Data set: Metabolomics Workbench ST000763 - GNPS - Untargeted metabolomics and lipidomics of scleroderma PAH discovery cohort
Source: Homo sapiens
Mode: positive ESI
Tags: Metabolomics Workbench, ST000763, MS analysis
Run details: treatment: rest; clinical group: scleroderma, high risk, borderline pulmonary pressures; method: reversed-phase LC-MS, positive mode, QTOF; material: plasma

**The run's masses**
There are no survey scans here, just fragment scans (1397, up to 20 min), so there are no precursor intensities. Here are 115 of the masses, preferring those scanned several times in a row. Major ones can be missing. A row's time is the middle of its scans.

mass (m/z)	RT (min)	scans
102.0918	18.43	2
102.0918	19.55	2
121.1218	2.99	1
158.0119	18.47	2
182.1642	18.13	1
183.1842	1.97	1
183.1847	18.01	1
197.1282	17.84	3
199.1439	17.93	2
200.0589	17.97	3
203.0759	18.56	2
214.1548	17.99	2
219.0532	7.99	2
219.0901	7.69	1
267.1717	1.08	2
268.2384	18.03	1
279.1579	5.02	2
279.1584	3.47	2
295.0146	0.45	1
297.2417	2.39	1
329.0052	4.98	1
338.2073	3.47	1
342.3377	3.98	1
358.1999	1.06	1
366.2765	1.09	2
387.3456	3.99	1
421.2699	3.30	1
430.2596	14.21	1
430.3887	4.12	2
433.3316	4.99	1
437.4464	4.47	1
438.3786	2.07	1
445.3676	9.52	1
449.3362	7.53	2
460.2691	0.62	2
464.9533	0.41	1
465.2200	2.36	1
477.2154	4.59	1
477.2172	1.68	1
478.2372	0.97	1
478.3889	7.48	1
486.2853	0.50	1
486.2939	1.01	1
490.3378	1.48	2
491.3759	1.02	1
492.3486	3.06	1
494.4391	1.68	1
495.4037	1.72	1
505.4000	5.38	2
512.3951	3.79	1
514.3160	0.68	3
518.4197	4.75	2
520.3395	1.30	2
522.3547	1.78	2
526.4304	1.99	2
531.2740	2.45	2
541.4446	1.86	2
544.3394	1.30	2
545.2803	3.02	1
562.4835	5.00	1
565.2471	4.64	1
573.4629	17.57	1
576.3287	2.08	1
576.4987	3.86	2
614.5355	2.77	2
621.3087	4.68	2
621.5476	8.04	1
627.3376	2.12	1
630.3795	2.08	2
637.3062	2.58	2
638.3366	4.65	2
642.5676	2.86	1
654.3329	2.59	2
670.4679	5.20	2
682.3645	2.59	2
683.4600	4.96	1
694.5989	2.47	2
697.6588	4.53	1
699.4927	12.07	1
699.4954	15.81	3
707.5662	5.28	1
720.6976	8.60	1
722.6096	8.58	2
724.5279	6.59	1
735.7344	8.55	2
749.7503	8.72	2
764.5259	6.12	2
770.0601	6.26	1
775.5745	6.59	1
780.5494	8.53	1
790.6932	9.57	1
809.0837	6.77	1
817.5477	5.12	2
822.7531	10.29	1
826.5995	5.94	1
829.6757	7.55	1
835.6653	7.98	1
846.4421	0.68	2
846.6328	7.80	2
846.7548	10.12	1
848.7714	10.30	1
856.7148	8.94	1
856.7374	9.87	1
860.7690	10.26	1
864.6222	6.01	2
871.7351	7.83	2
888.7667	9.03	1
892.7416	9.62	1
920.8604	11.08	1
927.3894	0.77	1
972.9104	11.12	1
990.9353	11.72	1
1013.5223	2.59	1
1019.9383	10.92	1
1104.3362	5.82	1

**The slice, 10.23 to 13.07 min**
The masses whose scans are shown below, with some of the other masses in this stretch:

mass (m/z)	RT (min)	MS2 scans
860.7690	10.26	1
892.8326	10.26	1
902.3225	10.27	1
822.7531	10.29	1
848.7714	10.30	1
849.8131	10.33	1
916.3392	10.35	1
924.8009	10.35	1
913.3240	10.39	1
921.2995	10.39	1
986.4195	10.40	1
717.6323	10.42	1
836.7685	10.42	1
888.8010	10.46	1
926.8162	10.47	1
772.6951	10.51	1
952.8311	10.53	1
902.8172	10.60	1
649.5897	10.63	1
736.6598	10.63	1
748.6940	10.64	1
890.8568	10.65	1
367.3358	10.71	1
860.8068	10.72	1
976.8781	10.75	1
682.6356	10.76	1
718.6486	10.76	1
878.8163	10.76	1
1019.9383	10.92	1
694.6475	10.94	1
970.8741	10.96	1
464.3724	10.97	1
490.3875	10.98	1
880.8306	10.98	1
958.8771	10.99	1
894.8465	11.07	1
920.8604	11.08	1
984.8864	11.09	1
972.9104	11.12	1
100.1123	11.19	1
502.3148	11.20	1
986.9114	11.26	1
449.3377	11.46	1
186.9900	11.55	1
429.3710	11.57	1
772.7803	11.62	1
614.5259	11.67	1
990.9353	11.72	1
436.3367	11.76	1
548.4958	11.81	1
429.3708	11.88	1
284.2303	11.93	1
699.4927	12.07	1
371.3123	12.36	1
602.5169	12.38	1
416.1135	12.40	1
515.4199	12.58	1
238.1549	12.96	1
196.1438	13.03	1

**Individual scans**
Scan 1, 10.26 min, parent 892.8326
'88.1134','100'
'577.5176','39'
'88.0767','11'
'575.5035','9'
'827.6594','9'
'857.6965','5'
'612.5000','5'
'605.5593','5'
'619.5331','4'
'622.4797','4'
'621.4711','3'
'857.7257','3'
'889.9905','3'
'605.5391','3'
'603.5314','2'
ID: Best ion formula, uncertain: C56H110NO6+. This scan alone may not settle the call.

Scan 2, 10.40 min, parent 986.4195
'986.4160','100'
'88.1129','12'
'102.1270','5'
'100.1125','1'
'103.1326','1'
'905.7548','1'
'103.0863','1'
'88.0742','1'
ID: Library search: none. No formula scored well. Fragments with one fitting formula: 102.1270 C6H16N+, 100.1125 C6H14N+, 88.1129 C5H14N+.

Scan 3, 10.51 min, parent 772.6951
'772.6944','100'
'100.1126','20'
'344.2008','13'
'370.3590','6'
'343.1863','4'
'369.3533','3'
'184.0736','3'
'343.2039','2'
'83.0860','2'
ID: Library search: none. No formula scored well. Fragments with one fitting formula: 100.1126 C6H14N+, 83.0860 C6H11+.

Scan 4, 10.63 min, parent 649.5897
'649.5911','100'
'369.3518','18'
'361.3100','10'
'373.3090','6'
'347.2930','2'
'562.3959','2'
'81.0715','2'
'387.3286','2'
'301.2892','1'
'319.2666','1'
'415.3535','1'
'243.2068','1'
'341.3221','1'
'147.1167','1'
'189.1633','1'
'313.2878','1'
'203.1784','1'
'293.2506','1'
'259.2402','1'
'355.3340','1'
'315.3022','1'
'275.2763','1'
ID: Assigned product ions: 369.3518 C27H45+, 361.3100 C24H41O2+. Tentatively the lipid CE 18:2 (C45H76O2, [M+H]+).

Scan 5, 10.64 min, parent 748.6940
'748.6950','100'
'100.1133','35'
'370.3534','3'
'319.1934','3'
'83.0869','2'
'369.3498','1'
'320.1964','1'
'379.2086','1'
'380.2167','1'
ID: Best ion formula, uncertain: C51H90NO2+.

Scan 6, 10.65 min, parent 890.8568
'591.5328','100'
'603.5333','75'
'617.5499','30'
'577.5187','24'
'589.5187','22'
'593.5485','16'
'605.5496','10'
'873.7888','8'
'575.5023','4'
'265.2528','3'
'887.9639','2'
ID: Best ion formula, uncertain: C57H112NO5+.

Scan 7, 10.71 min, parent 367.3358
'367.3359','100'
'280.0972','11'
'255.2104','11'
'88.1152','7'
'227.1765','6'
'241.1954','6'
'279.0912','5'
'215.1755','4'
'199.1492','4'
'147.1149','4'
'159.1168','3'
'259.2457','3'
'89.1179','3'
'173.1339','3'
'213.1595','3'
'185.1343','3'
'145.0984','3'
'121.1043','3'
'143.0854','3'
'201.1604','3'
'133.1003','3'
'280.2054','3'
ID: Best ion formula, uncertain: C27H43+.

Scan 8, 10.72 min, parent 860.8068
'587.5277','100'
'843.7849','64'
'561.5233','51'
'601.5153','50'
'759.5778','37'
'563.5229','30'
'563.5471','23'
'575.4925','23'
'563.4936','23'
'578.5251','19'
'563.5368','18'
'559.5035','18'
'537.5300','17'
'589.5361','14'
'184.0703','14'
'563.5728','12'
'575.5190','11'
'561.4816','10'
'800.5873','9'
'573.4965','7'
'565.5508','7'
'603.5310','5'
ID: The ion is C55H106NO5+. Likely class: Glycerolipids. This scan alone may not settle the call.

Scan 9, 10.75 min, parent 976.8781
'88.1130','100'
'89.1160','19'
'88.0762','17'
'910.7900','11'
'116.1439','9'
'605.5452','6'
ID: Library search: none. No formula scored well. Fragments with one fitting formula: 116.1439 C7H18N+, 88.1130 C5H14N+, 88.0762 C4H10NO+.

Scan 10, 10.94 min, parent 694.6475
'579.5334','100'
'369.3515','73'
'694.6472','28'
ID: Level 3: CE 20:2 | C47H80O2 | [M+NH4]+.

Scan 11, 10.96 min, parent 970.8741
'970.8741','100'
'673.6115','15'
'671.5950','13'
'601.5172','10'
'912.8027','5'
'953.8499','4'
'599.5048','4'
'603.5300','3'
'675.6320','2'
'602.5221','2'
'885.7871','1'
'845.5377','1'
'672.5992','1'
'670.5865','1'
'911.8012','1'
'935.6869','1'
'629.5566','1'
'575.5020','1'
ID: Assigned ions: 953.8499 C62H113O6+, 912.8027 C58H106NO6+, 673.6115 C44H81O4+, 671.5950 C44H79O4+, 601.5172 C39H69O4+, 599.5048 C39H67O4+. The ion is C62H116NO6+. Likely class: Glycerolipids.

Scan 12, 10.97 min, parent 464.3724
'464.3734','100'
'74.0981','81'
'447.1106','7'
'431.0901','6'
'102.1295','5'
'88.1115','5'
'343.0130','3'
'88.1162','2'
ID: Best ion formula, uncertain: C28H50NO4+. The call may need more than this one scan.

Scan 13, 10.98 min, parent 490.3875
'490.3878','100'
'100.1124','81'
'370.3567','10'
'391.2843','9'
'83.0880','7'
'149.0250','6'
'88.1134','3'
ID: Assigned ions: 391.2843 C24H39O4+, 100.1124 C6H14N+. Ion C30H52NO4+, likely [M+H]+ of C30H51NO4; structure open.

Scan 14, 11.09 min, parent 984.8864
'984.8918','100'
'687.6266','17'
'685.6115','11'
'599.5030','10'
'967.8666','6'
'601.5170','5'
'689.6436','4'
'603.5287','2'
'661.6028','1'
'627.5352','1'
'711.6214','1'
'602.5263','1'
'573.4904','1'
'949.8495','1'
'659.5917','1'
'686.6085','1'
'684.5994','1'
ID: Ion C63H118NO6+, likely [M+NH4]+ of C63H114O6; structure open. Likely class: Glycerolipids.

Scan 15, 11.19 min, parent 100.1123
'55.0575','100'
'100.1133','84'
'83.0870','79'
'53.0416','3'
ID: The ion is C6H14N+.

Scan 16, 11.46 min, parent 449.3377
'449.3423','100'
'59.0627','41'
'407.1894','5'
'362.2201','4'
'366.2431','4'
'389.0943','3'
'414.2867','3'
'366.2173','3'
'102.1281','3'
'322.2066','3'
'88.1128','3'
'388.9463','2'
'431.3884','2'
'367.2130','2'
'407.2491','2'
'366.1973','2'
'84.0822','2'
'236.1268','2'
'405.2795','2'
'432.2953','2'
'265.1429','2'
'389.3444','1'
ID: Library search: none. No formula scored well. Fragments with one fitting formula: 102.1281 C6H16N+, 88.1128 C5H14N+.

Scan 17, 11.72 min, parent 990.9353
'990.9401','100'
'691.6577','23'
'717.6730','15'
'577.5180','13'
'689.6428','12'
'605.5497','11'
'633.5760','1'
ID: Best ion formula, uncertain: C63H124NO6+.

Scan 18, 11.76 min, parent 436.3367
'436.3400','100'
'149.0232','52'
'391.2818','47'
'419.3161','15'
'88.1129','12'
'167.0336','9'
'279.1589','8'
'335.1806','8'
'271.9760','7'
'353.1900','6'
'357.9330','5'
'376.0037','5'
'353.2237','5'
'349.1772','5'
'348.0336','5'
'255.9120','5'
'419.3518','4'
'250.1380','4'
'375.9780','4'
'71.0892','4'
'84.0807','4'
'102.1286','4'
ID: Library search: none. No formula scored well. Fragments with one fitting formula: 102.1286 C6H16N+, 88.1129 C5H14N+, 84.0807 C5H10N+.

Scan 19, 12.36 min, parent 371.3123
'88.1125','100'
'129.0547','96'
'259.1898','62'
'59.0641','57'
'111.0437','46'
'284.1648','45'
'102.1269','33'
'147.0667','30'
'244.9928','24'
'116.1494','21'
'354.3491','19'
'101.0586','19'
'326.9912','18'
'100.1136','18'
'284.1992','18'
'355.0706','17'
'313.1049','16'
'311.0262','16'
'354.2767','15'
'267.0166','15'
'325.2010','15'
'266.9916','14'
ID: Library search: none. No formula scored well. Fragments with one fitting formula: 102.1269 C6H16N+, 88.1125 C5H14N+.

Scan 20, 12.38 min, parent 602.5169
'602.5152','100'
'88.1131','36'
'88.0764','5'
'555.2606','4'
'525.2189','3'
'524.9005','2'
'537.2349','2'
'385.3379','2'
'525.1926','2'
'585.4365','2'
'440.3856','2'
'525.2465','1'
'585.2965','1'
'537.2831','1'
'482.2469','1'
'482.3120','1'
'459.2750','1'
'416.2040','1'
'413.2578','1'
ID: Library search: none. No formula scored well. Fragments with one fitting formula: 88.1131 C5H14N+, 88.0764 C4H10NO+.

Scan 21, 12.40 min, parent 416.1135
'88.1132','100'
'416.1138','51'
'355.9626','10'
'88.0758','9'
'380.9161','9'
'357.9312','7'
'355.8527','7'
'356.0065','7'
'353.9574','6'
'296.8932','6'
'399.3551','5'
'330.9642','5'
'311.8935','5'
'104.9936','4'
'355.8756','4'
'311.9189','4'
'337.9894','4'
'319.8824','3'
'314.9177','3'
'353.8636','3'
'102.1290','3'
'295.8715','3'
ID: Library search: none. No formula scored well. Fragments with one fitting formula: 88.1132 C5H14N+, 88.0758 C4H10NO+.

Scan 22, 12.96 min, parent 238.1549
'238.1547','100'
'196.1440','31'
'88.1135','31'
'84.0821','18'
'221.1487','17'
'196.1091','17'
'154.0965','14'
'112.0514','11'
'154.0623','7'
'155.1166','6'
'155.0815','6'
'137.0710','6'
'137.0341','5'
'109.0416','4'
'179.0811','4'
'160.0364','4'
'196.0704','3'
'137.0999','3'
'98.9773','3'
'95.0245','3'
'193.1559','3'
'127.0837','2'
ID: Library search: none. No formula scored well. Neutral losses: C2H2O to 196.1440, C3H6 to 196.1091, C3H9N to 179.0811.

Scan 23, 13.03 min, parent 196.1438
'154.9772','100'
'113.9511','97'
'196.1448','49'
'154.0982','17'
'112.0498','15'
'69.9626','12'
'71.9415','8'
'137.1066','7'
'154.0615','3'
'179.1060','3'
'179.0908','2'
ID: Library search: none. No formula scored well. Neutral losses: C3H6 to 154.0982. Fragments with one fitting formula: 112.0498 C4H6N3O+.

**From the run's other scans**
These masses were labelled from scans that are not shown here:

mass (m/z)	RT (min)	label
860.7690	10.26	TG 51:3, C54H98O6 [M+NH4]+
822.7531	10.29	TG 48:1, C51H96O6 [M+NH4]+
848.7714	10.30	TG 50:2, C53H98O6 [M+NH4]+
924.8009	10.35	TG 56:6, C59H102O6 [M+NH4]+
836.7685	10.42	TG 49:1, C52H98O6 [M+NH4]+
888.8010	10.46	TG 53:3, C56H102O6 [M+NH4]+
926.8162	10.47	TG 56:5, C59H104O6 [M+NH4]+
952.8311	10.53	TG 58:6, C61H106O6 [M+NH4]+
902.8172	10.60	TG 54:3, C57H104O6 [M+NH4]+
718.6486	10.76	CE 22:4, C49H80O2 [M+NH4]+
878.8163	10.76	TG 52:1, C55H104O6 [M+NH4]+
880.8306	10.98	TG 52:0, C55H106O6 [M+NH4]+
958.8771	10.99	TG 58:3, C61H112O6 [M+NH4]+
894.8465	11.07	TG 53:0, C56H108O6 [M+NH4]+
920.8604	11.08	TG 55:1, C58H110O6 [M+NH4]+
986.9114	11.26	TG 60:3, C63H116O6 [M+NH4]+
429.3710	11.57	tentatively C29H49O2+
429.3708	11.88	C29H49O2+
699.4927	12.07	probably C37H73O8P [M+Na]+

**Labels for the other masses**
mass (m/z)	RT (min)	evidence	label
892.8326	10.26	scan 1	tentatively C56H110NO6+
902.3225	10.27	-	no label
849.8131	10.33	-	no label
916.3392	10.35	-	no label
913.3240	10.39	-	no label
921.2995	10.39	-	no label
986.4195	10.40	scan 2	no label
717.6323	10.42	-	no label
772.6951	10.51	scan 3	no label
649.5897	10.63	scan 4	tentatively CE 18:2, C45H76O2 [M+H]+
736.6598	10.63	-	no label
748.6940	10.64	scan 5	tentatively C51H90NO2+
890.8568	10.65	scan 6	tentatively C57H112NO5+
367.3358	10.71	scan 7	tentatively C27H43+
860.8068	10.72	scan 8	probably C55H106NO5+
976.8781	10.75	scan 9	no label
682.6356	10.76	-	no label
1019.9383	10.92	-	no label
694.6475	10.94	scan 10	CE 20:2, C47H80O2 [M+NH4]+
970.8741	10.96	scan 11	C62H116NO6+
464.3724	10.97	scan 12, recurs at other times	tentatively C28H50NO4+ (perhaps background, or a peak's tail)
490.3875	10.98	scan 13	probably C30H51NO4 [M+H]+
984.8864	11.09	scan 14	probably C63H114O6 [M+NH4]+
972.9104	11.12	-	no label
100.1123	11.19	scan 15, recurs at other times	probably C6H14N+ (perhaps background, or a peak's tail)
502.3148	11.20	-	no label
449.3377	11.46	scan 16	no label
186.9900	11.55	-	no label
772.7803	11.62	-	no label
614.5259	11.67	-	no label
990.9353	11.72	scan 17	tentatively C63H124NO6+
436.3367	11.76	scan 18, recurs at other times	no label (perhaps background, or a peak's tail)
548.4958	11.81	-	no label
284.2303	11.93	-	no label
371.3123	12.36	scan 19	no label
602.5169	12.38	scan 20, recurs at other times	no label (perhaps background, or a peak's tail)
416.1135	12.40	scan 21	no label
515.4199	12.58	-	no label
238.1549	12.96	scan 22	no label
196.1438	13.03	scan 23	no label